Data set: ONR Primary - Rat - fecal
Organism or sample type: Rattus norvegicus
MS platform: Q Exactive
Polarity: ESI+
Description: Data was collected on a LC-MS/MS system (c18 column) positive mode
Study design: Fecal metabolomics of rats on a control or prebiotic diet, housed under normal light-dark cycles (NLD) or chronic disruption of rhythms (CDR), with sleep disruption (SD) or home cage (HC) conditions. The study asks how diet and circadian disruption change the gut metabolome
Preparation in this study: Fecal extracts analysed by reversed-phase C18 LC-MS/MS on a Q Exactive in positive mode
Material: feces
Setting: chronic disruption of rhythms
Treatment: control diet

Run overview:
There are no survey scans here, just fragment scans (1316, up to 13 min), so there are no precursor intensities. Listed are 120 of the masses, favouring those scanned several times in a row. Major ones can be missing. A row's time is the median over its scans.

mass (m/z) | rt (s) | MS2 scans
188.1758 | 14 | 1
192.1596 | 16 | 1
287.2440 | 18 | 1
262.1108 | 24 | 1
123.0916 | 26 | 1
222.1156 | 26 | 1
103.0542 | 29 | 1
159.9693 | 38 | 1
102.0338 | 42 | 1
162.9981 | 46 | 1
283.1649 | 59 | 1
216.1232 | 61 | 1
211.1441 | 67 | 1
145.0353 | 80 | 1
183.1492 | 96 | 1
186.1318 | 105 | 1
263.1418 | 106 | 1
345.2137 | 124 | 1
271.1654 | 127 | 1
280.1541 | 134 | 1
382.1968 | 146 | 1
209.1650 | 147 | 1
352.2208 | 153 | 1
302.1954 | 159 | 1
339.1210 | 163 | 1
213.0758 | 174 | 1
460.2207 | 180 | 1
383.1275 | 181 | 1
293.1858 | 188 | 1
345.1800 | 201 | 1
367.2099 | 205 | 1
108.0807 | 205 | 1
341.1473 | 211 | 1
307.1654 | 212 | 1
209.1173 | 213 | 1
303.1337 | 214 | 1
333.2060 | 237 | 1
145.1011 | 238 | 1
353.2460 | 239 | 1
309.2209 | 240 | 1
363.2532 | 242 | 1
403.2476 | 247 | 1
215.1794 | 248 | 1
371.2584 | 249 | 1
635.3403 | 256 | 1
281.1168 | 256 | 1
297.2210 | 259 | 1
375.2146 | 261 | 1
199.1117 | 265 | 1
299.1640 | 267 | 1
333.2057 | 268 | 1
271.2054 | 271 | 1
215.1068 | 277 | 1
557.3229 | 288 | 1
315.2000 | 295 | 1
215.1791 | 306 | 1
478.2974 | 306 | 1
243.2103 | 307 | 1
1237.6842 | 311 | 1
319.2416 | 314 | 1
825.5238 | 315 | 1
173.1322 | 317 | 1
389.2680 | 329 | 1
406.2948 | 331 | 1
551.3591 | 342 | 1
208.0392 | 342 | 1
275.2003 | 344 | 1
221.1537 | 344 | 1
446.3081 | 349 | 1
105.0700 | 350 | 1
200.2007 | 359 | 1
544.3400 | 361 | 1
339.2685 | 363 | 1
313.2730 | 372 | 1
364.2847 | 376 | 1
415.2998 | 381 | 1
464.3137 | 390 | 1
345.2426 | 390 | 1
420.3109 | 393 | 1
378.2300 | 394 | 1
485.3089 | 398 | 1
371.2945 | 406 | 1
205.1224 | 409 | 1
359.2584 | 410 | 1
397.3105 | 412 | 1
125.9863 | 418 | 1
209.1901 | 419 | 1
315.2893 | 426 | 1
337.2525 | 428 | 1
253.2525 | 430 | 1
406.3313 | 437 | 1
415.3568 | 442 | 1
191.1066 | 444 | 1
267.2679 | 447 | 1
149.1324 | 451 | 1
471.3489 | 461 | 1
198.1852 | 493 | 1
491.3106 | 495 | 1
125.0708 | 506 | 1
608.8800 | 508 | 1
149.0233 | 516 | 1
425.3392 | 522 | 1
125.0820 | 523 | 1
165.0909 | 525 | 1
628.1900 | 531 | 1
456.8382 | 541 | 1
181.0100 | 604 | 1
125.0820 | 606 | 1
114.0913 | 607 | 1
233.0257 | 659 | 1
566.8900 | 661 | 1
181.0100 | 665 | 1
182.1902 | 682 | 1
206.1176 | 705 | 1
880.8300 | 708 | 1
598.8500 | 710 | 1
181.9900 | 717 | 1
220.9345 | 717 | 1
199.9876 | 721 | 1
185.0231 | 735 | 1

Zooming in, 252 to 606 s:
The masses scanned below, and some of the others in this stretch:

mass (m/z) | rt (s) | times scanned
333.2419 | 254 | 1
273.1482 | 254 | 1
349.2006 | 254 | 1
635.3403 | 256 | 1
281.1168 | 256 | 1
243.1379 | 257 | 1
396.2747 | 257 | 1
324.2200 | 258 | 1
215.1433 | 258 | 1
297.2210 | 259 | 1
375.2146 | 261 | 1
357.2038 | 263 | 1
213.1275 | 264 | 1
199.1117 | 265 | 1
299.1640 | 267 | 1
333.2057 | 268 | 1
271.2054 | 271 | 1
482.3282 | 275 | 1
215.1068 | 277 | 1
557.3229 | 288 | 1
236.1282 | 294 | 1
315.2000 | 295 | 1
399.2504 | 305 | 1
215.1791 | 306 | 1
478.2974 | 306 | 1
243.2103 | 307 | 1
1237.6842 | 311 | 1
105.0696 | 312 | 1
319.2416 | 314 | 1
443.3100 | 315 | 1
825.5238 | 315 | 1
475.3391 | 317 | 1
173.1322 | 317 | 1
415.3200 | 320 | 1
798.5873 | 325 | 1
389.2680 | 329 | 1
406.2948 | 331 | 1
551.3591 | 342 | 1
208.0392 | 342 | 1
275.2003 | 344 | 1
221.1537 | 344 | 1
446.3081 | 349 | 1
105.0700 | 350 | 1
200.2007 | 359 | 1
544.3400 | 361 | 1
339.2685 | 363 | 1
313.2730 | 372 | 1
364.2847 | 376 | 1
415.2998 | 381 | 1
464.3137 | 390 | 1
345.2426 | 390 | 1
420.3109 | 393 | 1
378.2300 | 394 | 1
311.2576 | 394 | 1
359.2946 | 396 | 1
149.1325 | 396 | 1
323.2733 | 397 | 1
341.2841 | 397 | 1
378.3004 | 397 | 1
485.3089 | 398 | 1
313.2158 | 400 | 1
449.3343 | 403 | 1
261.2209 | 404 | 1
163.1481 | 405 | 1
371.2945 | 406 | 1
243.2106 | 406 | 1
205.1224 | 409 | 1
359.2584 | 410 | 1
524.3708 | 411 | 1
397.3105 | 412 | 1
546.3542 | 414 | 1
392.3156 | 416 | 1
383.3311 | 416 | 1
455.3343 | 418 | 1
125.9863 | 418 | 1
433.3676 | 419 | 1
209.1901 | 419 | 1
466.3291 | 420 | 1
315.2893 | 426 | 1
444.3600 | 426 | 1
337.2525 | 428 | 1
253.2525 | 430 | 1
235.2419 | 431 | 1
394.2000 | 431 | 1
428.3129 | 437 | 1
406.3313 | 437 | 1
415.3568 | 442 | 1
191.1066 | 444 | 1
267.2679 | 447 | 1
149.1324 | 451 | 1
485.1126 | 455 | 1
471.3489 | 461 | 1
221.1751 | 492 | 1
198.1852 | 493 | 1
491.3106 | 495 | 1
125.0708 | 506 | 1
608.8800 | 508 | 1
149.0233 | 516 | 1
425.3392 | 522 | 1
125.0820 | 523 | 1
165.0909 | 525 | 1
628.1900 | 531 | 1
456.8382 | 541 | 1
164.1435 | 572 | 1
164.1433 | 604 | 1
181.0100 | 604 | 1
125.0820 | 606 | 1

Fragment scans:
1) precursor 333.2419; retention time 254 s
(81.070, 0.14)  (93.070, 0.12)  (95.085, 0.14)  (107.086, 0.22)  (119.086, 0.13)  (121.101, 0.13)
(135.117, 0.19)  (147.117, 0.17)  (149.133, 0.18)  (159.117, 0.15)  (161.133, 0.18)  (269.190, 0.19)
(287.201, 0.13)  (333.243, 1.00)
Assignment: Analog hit: FA 20:5 ethyl ester | [M+H]+ | delta +1.9793 | +O -CH2. Likely C21H32O3, observed as [M+H]+. The scaffold is a hypothesis.
Peak assignments:
  333.243 = precursor
  287.201 = C19H27O2+ (loss of C2H6O)
  269.190 = C19H25O+
  161.133 = C12H17+
  159.117 = C12H15+
  149.133 = C11H17+
  147.117 = C11H15+
  135.117 = C10H15+
  121.101 = C9H13+
  119.086 = C9H11+
  107.086 = C8H11+
  95.085 = C7H11+
  93.070 = C7H9+
  81.070 = C6H9+

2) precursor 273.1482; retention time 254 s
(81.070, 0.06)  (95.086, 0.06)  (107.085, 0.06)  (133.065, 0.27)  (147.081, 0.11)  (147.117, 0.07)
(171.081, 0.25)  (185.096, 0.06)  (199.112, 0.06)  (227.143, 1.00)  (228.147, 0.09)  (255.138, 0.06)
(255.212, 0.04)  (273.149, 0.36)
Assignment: Ion formula C17H21O3+; adduct and structure open. Estimated probability 1.00.
Peak assignments:
  273.149 = precursor
  255.138 = C17H19O2+ (loss of H2O)
  227.143 = C16H19O+ (loss of CH2O2)
  199.112 = C14H15O+ (loss of C3H6O2)
  185.096 = C13H13O+ (loss of C4H8O2)
  171.081 = C12H11O+
  147.117 = C11H15+
  147.081 = C10H11O+
  133.065 = C9H9O+
  107.085 = C8H11+
  95.086 = C7H11+
  81.070 = C6H9+

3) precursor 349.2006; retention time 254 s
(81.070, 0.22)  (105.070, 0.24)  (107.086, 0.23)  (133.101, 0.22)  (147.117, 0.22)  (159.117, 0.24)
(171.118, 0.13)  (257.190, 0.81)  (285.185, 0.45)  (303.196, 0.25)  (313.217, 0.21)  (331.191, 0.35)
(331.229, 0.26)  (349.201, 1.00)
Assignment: Ion formula C20H29O5+; adduct and structure open. Estimated probability 1.00.
Peak assignments:
  349.201 = precursor
  331.191 = C20H27O4+ (loss of H2O)
  303.196 = C19H27O3+ (loss of CH2O2)
  285.185 = C19H25O2+ (loss of CH2O2 + H2O)
  257.190 = C18H25O+ (loss of C2H4O4)
  171.118 = C13H15+
  159.117 = C12H15+
  147.117 = C11H15+
  133.101 = C10H13+
  107.086 = C8H11+
  105.070 = C8H9+
  81.070 = C6H9+

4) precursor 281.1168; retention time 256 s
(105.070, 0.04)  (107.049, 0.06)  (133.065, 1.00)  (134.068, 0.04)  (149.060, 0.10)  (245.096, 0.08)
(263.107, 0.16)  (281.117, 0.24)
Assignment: Ion formula C18H17O3+; adduct and structure open. Estimated probability 0.98. Likely class: Furanoid lignans.
Peak assignments:
  281.117 = precursor
  263.107 = C18H15O2+ (loss of H2O)
  245.096 = C18H13O+ (loss of 2 H2O)
  149.060 = C9H9O2+
  133.065 = C9H9O+
  107.049 = C7H7O+

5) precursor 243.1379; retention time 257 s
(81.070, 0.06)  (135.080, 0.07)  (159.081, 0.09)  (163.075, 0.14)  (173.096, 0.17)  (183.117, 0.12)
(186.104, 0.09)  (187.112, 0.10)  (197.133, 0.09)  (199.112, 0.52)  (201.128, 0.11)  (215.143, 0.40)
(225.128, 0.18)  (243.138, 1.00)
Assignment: Ion formula C16H19O2+; adduct and structure open. Estimated probability 1.00.
Peak assignments:
  243.138 = precursor
  225.128 = C16H17O+ (loss of H2O)
  215.143 = C15H19O+ (loss of CO)
  201.128 = C14H17O+ (loss of C2H2O)
  199.112 = C14H15O+ (loss of C2H4O)
  197.133 = C15H17+ (loss of CH2O2)
  187.112 = C13H15O+ (loss of C3H4O)
  186.104 = C13H14O+•
  183.117 = C14H15+ (loss of C2H4O2)
  173.096 = C12H13O+ (loss of C4H6O)
  163.075 = C10H11O2+ (loss of C6H8)
  159.081 = C11H11O+ (loss of C5H8O)
  135.080 = C9H11O+
  81.070 = C6H9+

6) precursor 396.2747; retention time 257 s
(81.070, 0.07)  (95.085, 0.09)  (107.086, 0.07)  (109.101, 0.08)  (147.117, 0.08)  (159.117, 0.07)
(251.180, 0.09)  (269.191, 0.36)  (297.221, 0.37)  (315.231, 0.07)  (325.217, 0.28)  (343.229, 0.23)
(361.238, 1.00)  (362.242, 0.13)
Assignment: C22H38NO5+; most likely C22H34O5 as [M+NH4]+. No structure assigned. Estimated probability 0.98.
Peak assignments:
  361.238 = C22H33O4+ (loss of H2O + NH3)
  343.229 = C22H31O3+ (loss of 2 H2O + NH3)
  325.217 = C22H29O2+
  315.231 = C21H31O2+
  297.221 = C21H29O+
  269.191 = C19H25O+
  251.180 = C19H23+
  159.117 = C12H15+
  147.117 = C11H15+
  109.101 = C8H13+
  107.086 = C8H11+
  95.085 = C7H11+
  81.070 = C6H9+

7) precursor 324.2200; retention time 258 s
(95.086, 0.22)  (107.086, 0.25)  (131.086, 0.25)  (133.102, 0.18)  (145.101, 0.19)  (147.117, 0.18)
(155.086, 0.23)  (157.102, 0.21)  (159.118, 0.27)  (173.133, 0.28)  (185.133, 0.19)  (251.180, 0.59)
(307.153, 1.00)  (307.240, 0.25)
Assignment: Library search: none. No confident formula. Low-mass fragments fit 173.133 C13H17+, 159.118 C12H15+, 147.117 C11H15+, 145.101 C11H13+, 133.102 C10H13+, 131.086 C10H11+, 107.086 C8H11+, 95.086 C7H11+.

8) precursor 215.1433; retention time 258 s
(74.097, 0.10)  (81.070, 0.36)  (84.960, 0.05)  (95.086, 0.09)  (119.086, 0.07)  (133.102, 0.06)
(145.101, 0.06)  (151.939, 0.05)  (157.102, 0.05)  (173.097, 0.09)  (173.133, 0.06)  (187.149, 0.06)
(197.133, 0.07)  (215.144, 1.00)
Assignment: Ion formula C15H19O+; adduct and structure open. Estimated probability 1.00.
Peak assignments:
  215.144 = precursor
  197.133 = C15H17+ (loss of H2O)
  187.149 = C14H19+ (loss of CO)
  173.133 = C13H17+ (loss of C2H2O)
  173.097 = C12H13O+ (loss of C3H6)
  157.102 = C12H13+ (loss of C3H6O)
  145.101 = C11H13+ (loss of C4H6O)
  133.102 = C10H13+ (loss of C5H6O)
  119.086 = C9H11+ (loss of C6H8O)
  95.086 = C7H11+
  81.070 = C6H9+

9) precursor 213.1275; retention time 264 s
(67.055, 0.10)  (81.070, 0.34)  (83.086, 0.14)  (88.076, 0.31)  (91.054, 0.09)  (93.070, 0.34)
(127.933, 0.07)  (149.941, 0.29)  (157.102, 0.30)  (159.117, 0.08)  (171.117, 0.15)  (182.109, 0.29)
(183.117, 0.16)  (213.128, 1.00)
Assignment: Ion formula probably C15H17O+. Estimated probability 0.87.
Peak assignments:
  213.128 = precursor
  183.117 = C14H15+ (loss of CH2O)
  182.109 = C14H14+•
  171.117 = C13H15+ (loss of C2H2O)
  159.117 = C12H15+ (loss of C3H2O)
  157.102 = C12H13+ (loss of C3H4O)
  93.070 = C7H9+
  91.054 = C7H7+
  83.086 = C6H11+
  81.070 = C6H9+
  67.055 = C5H7+

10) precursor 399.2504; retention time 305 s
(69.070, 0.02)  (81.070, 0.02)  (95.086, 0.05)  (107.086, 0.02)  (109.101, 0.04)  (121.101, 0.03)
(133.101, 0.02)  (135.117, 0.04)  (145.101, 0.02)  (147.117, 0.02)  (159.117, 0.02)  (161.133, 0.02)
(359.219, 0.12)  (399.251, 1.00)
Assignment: Ion formula probably C23H36NaO4+. Estimated probability 0.52.
Peak assignments:
  399.251 = precursor
  359.219 = C20H32NaO4+ (loss of C3H4)
  161.133 = C12H17+
  159.117 = C12H15+
  147.117 = C11H15+
  145.101 = C11H13+
  135.117 = C10H15+
  133.101 = C10H13+
  121.101 = C9H13+
  109.101 = C8H13+
  107.086 = C8H11+
  95.086 = C7H11+
  81.070 = C6H9+
  69.070 = C5H9+

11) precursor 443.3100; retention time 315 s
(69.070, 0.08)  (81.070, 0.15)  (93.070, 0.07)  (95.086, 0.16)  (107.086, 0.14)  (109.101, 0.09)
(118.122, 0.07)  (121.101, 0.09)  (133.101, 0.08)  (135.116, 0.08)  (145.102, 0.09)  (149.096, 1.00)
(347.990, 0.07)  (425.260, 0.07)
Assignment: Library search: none. Tentative formulas, best first: C23H43N2O6+ 0.10. Low-mass fragments fit 149.096 C10H13O+, 145.102 C11H13+, 133.101 C10H13+, 121.101 C9H13+, 109.101 C8H13+, 107.086 C8H11+, 95.086 C7H11+, 93.070 C7H9+, 81.070 C6H9+, 69.070 C5H9+.

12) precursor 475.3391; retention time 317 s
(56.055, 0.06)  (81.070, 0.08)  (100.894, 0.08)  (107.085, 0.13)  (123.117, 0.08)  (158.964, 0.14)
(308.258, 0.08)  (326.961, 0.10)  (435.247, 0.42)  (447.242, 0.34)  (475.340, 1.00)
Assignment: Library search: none. No confident formula. Low-mass fragments fit 123.117 C9H15+, 107.085 C8H11+, 81.070 C6H9+.

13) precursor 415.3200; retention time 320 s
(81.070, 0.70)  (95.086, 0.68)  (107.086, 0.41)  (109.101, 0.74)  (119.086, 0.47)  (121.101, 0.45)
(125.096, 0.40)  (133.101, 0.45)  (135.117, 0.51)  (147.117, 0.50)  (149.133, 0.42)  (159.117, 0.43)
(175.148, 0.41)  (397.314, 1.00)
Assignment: Ion formula C27H43O3+; adduct and structure open. Estimated probability 1.00.
Peak assignments:
  175.148 = C13H19+
  159.117 = C12H15+
  149.133 = C11H17+
  147.117 = C11H15+
  135.117 = C10H15+
  133.101 = C10H13+
  125.096 = C8H13O+
  121.101 = C9H13+
  119.086 = C9H11+
  109.101 = C8H13+
  107.086 = C8H11+
  95.086 = C7H11+
  81.070 = C6H9+

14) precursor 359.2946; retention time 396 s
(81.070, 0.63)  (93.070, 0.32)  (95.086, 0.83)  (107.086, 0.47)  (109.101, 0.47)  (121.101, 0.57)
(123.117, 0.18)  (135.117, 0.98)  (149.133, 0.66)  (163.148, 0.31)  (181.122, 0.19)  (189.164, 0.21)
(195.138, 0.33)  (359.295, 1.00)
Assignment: Level 2: Lithocholic acid | C24H40O3 | [M+H-H2O]+ | CC(CCC(=O)O)C1CCC2C3CCC4CC(O)CCC4(C)C3CCC12C.
Peak assignments:
  359.295 = precursor
  195.138 = C12H19O2+
  189.164 = C14H21+
  181.122 = C11H17O2+
  163.148 = C12H19+
  149.133 = C11H17+
  135.117 = C10H15+
  123.117 = C9H15+
  121.101 = C9H13+
  109.101 = C8H13+
  107.086 = C8H11+
  95.086 = C7H11+
  93.070 = C7H9+
  81.070 = C6H9+

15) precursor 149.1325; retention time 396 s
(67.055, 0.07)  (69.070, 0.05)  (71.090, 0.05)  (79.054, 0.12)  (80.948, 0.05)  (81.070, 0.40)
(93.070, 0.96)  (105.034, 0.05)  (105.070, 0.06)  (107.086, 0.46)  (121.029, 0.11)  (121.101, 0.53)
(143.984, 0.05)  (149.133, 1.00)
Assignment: Ion formula C11H17+; adduct and structure open. Estimated probability 1.00.
Peak assignments:
  149.133 = precursor
  121.101 = C9H13+ (loss of C2H4)
  107.086 = C8H11+ (loss of C3H6)
  105.070 = C8H9+ (loss of C3H8)
  93.070 = C7H9+ (loss of C4H8)
  81.070 = C6H9+ (loss of C5H8)
  79.054 = C6H7+ (loss of C5H10)
  69.070 = C5H9+ (loss of C6H8)
  67.055 = C5H7+ (loss of C6H10)

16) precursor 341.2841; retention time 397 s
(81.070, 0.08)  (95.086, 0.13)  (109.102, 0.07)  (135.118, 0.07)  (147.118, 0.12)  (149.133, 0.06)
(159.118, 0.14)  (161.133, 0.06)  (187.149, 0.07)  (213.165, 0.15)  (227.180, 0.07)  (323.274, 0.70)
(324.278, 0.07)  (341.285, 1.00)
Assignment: Elutes with scan 14, and together they fit one molecule, C24H40O3, as [M+H-H2O]+ there and [M+H-2H2O]+ here. The ion is then C24H37O+.
Peak assignments:
  341.285 = precursor
  323.274 = C24H35+ (loss of H2O)
  227.180 = C17H23+
  187.149 = C14H19+
  161.133 = C12H17+
  159.118 = C12H15+
  149.133 = C11H17+
  147.118 = C11H15+
  135.118 = C10H15+
  109.102 = C8H13+
  95.086 = C7H11+
  81.070 = C6H9+

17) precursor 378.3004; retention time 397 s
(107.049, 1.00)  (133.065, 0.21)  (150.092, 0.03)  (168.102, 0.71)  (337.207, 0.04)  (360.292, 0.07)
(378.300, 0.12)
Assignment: Ion formula C23H40NO3+; adduct and structure open. Estimated probability 1.00. Likely class: Benzene and substituted derivatives.
Peak assignments:
  378.300 = precursor
  360.292 = C23H38NO2+ (loss of H2O)
  168.102 = C9H14NO2+
  133.065 = C9H9O+
  107.049 = C7H7O+

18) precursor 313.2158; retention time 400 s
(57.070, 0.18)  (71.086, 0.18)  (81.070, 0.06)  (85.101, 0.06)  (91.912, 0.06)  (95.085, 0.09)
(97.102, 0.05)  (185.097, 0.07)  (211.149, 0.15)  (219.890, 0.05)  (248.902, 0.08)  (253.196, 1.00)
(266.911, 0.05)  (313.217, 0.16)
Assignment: Ion formula C21H29O2+; adduct and structure open. Estimated probability 0.99.
Candidates, with the chance of each:
  COC(=O)C1(C)CCCC2(C)c3ccc(C(C)C)cc3C(O)CC12 as [M+H-H2O]+ (14%)
  COC(=O)C12CCCC(C)(C)C1C=Cc1cc(C(C)C)ccc12 as [M+H]+ (4%)
  something else (82%)
Peak assignments:
  313.217 = precursor
  253.196 = C19H25+ (loss of C2H4O2)
  211.149 = C16H19+
  185.097 = C13H13O+
  97.102 = C7H13+
  95.085 = C7H11+
  85.101 = C6H13+
  81.070 = C6H9+
  71.086 = C5H11+
  57.070 = C4H9+

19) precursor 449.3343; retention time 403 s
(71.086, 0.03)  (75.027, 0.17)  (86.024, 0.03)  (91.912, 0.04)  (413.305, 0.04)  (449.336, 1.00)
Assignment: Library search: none. No confident formula. Low-mass fragments fit 86.024 C3H4NO2+, 71.086 C5H11+.

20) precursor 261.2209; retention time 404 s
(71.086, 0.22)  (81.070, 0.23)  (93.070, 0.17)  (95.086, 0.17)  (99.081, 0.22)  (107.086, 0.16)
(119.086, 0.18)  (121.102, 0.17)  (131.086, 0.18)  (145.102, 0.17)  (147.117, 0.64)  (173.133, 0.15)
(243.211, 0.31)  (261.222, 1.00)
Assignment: Ion formula C18H29O+; adduct and structure open. Estimated probability 1.00. Likely class: Fatty Acyls.
Peak assignments:
  261.222 = precursor
  243.211 = C18H27+ (loss of H2O)
  173.133 = C13H17+ (loss of C5H12O)
  147.117 = C11H15+
  145.102 = C11H13+
  131.086 = C10H11+
  121.102 = C9H13+
  119.086 = C9H11+
  107.086 = C8H11+
  99.081 = C6H11O+
  95.086 = C7H11+
  93.070 = C7H9+
  81.070 = C6H9+
  71.086 = C5H11+

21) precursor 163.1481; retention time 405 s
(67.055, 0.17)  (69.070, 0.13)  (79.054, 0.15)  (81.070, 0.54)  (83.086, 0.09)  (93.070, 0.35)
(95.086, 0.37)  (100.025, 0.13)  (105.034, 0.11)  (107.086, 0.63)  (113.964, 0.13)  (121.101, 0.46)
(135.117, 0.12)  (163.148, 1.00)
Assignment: Ion formula C12H19+; adduct and structure open. Estimated probability 0.99.
Peak assignments:
  163.148 = precursor
  135.117 = C10H15+ (loss of C2H4)
  121.101 = C9H13+ (loss of C3H6)
  107.086 = C8H11+ (loss of C4H8)
  95.086 = C7H11+ (loss of C5H8)
  93.070 = C7H9+ (loss of C5H10)
  83.086 = C6H11+ (loss of C6H8)
  81.070 = C6H9+ (loss of C6H10)
  79.054 = C6H7+ (loss of C6H12)
  69.070 = C5H9+ (loss of C7H10)
  67.055 = C5H7+ (loss of C7H12)

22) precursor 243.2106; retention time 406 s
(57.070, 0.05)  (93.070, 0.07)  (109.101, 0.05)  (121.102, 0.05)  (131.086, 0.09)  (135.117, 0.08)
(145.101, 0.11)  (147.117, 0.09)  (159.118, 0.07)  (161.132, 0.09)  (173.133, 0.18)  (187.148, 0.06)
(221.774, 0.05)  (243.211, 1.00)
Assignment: Ion formula C18H27+; adduct and structure open. Estimated probability 1.00.
Peak assignments:
  243.211 = precursor
  187.148 = C14H19+ (loss of C4H8)
  173.133 = C13H17+ (loss of C5H10)
  161.132 = C12H17+ (loss of C6H10)
  159.118 = C12H15+ (loss of C6H12)
  147.117 = C11H15+ (loss of C7H12)
  145.101 = C11H13+ (loss of C7H14)
  135.117 = C10H15+
  131.086 = C10H11+
  121.102 = C9H13+
  109.101 = C8H13+
  93.070 = C7H9+
  57.070 = C4H9+

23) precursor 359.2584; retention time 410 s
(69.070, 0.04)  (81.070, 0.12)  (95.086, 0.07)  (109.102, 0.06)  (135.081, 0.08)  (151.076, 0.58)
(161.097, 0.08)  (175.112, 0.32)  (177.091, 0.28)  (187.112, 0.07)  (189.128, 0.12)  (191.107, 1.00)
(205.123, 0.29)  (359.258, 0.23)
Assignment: Ion formula C23H35O3+; adduct and structure open. Estimated probability 1.00.
Peak assignments:
  359.258 = precursor
  205.123 = C13H17O2+
  191.107 = C12H15O2+
  189.128 = C13H17O+
  187.112 = C13H15O+
  177.091 = C11H13O2+
  175.112 = C12H15O+
  161.097 = C11H13O+
  151.076 = C9H11O2+
  135.081 = C9H11O+
  109.102 = C8H13+
  95.086 = C7H11+
  81.070 = C6H9+
  69.070 = C5H9+

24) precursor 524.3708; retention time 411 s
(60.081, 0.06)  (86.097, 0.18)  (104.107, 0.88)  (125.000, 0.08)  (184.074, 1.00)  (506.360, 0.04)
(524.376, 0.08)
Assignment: Level 3: LPC 18:0 | C26H54NO7P | [M+H]+.
Peak assignments:
  524.376 = precursor
  184.074 = C5H15NO4P+
  125.000 = C2H6O4P+
  104.107 = C5H14NO+
  86.097 = C5H12N+
  60.081 = C3H10N+

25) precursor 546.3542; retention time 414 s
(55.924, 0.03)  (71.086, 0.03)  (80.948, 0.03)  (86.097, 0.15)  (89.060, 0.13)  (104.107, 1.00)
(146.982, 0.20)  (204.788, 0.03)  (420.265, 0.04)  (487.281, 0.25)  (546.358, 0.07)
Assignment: Elutes with scan 24, and the two masses fit one molecule, C26H54NO7P, as [M+H]+ there and [M+Na]+ here. LPC 18:0, C26H54NO7P, [M+Na]+ (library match).
Peak assignments:
  546.358 = precursor
  487.281 = C23H45NaO7P+ (loss of C3H9N)
  146.982 = C2H5NaO4P+
  104.107 = C5H14NO+
  86.097 = C5H12N+

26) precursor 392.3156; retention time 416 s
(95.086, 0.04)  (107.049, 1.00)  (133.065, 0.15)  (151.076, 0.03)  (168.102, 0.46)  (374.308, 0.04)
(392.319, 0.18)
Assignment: C24H42NO3+; most likely C24H41NO3 as [M+H]+. No structure assigned. Estimated probability 0.99.
Candidates for C24H41NO3 [M+H]+, with the chance of each:
  CCCCCCCCCCCCCCC(=O)NC(CO)Cc1ccc(O)cc1 (in silico) (16%)
  something else (84%)
Peak assignments:
  392.319 = precursor
  168.102 = C9H14NO2+
  133.065 = C9H9O+
  107.049 = C7H7O+
  95.086 = C7H11+

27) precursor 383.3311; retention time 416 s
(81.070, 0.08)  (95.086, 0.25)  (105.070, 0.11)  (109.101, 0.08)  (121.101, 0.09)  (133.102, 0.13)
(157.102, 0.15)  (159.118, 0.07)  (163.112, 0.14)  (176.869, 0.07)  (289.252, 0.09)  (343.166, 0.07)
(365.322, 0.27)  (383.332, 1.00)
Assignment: Ion formula C27H43O+; adduct and structure open. Estimated probability 1.00.
Peak assignments:
  383.332 = precursor
  365.322 = C27H41+ (loss of H2O)
  289.252 = C20H33O+ (loss of C7H10)
  163.112 = C11H15O+
  159.118 = C12H15+
  157.102 = C12H13+
  133.102 = C10H13+
  121.101 = C9H13+
  109.101 = C8H13+
  105.070 = C8H9+
  95.086 = C7H11+
  81.070 = C6H9+

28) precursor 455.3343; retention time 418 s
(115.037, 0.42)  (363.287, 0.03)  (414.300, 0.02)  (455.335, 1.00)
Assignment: C24H48NaO6+; most likely C24H48O6 as [M+Na]+. No structure assigned. Estimated probability 1.00.
Peak assignments:
  455.335 = precursor
  363.287 = C21H40NaO3+ (loss of C3H8O3)
  115.037 = C3H8NaO3+

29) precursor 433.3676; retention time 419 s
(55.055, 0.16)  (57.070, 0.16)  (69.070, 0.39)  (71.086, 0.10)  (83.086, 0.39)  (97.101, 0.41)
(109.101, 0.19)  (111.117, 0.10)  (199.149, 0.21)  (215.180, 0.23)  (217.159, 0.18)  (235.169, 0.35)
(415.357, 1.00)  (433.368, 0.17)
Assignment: Ion formula probably C28H49O3+. Estimated probability 0.74.
Peak assignments:
  433.368 = precursor
  415.357 = C28H47O2+ (loss of H2O)
  235.169 = C15H23O2+
  217.159 = C15H21O+
  215.180 = C16H23+
  199.149 = C15H19+
  111.117 = C8H15+
  109.101 = C8H13+
  97.101 = C7H13+
  83.086 = C6H11+
  71.086 = C5H11+
  69.070 = C5H9+
  57.070 = C4H9+
  55.055 = C4H7+

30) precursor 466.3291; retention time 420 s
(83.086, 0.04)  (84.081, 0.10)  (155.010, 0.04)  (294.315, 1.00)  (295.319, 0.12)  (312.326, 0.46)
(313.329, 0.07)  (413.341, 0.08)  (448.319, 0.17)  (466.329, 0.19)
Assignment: C23H49NO6P+; most likely C23H48NO6P as [M+H]+. No structure assigned. Estimated probability 0.96.
Candidates for C23H48NO6P [M+H]+, with the chance of each:
  CCCCCCCCC=CCCCCCCCCNCCOP(=O)(O)OCC(O)CO (in silico) (9%)
  something else (91%)
Peak assignments:
  466.329 = precursor
  448.319 = C23H47NO5P+ (loss of H2O)
  312.326 = C20H42NO+
  294.315 = C20H40N+
  84.081 = C5H10N+

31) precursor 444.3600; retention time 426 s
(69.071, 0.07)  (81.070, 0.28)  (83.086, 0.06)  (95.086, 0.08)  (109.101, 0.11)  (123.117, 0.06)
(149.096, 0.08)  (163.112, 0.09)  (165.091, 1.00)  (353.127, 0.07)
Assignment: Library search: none. Tentative formulas, best first: C25H51NO3P+ 0.38; C27H46N3O2+ 0.22. Low-mass fragments fit 163.112 C11H15O+, 149.096 C10H13O+, 123.117 C9H15+, 109.101 C8H13+, 95.086 C7H11+, 83.086 C6H11+, 81.070 C6H9+, 69.071 C5H9+.

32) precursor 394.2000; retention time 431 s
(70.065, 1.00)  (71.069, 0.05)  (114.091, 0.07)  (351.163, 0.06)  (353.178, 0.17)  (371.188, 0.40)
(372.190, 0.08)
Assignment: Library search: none. No confident formula. Low-mass fragments fit 114.091 C6H12NO+, 70.065 C4H8N+.

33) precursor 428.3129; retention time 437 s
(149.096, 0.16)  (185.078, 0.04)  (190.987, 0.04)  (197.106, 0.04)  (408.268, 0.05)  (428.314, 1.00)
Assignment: Ion formula C25H43NNaO3+; adduct and structure open. This ion alone may not settle the call.

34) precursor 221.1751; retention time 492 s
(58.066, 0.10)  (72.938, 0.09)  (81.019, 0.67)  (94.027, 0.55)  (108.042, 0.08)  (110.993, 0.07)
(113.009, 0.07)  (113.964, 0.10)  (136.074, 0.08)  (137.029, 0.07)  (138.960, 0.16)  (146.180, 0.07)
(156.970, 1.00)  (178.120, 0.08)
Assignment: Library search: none. No confident formula. Low-mass fragments fit 58.066 C3H8N+.

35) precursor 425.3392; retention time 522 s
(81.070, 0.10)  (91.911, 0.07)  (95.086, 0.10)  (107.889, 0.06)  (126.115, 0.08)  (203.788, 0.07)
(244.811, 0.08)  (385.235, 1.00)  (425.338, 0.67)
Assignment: Ion formula probably C27H46NaO2+. Some main peaks are unassigned, so the spectrum may be mixed.

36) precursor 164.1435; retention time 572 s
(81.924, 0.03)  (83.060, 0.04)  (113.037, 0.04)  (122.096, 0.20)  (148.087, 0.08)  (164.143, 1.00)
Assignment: C11H18N+; most likely C11H17N as [M+H]+. No structure assigned. Estimated probability 0.82.
Peak assignments:
  164.143 = precursor
  122.096 = C8H12N+ (loss of C3H6)

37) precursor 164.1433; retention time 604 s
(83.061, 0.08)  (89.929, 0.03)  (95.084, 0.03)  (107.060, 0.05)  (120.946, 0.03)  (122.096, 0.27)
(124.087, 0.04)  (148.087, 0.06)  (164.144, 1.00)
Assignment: C11H18N+; most likely C11H17N as [M+H]+. No structure assigned.

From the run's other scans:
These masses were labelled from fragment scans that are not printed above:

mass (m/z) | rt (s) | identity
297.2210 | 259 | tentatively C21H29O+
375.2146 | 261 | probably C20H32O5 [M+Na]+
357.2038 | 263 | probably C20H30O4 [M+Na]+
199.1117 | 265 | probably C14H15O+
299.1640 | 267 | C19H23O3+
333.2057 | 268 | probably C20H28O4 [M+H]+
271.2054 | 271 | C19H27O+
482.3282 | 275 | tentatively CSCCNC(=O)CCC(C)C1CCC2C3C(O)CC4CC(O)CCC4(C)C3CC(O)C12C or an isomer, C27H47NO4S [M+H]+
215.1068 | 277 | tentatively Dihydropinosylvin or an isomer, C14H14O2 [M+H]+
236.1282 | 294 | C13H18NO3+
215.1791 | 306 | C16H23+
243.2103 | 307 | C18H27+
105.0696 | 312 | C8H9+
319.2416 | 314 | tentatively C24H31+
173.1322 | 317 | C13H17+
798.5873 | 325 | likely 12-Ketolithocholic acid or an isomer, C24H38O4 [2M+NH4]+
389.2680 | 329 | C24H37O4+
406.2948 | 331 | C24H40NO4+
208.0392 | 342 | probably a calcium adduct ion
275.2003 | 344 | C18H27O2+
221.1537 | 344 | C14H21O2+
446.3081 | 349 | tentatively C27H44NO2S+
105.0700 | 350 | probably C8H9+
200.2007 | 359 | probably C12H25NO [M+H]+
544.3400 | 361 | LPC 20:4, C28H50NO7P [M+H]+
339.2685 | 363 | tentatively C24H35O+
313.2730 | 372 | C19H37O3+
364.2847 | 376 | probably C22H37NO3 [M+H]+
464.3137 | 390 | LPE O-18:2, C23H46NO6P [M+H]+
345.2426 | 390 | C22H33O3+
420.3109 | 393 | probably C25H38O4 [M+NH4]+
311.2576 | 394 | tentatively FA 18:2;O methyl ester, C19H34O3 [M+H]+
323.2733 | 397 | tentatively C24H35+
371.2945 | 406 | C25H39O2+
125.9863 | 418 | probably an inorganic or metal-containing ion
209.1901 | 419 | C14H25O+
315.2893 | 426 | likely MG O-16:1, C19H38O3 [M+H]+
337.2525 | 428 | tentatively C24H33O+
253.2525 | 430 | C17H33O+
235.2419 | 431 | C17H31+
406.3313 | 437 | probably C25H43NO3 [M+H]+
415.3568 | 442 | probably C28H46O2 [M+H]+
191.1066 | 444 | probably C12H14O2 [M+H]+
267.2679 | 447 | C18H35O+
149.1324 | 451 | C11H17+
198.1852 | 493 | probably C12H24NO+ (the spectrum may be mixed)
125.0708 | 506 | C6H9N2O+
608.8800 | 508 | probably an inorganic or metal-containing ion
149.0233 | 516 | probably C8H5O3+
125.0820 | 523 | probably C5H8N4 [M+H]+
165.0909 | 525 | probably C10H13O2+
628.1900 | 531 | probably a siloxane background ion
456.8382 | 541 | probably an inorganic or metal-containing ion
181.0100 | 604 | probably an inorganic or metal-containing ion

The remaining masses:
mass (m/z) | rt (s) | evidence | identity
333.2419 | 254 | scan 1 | probably C21H32O3 [M+H]+
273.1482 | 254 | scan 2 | C17H21O3+
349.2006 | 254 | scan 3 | C20H29O5+
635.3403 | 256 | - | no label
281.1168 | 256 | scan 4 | C18H17O3+
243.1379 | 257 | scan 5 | C16H19O2+
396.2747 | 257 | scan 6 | probably C22H34O5 [M+NH4]+
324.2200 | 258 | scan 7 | no label
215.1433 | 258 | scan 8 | C15H19O+
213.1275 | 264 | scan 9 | tentatively C15H17O+
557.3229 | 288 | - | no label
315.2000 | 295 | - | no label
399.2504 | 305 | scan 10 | tentatively C23H36NaO4+
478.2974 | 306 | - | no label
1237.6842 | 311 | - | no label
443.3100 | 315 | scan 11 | no label
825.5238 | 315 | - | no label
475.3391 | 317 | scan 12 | no label
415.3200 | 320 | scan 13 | C27H43O3+
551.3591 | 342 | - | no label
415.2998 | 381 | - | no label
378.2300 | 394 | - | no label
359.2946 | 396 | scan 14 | putatively Lithocholic acid, C24H40O3 [M+H-H2O]+
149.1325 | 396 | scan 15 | C11H17+
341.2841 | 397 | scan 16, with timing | probably [M+H-2H2O]+ of the molecule that gives 359.2946 (putatively Lithocholic acid)
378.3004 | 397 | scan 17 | C23H40NO3+
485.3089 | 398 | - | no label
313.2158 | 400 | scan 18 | C21H29O2+
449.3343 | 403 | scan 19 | no label
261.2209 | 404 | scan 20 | C18H29O+
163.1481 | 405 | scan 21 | C12H19+
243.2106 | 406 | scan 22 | C18H27+
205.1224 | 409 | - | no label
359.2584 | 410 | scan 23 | C23H35O3+
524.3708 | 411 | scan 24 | LPC 18:0, C26H54NO7P [M+H]+
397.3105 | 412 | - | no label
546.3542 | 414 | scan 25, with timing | probably [M+Na]+ of the molecule that gives 524.3708 (LPC 18:0)
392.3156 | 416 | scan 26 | probably C24H41NO3 [M+H]+
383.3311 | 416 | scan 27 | C27H43O+
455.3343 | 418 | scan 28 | probably C24H48O6 [M+Na]+
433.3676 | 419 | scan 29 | tentatively C28H49O3+
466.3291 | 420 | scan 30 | probably C23H48NO6P [M+H]+
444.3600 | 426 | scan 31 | no label
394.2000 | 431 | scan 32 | no label
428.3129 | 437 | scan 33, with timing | probably [M+Na]+ of the molecule that gives 406.3313 (C25H43NO3)
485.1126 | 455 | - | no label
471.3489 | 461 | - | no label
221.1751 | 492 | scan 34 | no label
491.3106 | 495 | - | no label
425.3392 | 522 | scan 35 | tentatively C27H46NaO2+ (the spectrum may be mixed)
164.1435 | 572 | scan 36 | probably C11H17N [M+H]+
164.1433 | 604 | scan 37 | probably C11H17N [M+H]+
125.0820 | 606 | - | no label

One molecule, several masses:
- At 396 s, 2 masses probably come from one molecule, putatively Lithocholic acid (C24H40O3): 359.2946 [M+H-H2O]+ and 341.2841 [M+H-2H2O]+.
- At 411 s, 2 masses probably come from one molecule, LPC 18:0 (C26H54NO7P): 524.3708 [M+H]+ and 546.3542 [M+Na]+.
- At 437 s, 2 masses probably come from one molecule, C25H43NO3: 406.3313 [M+H]+ and 428.3129 [M+Na]+.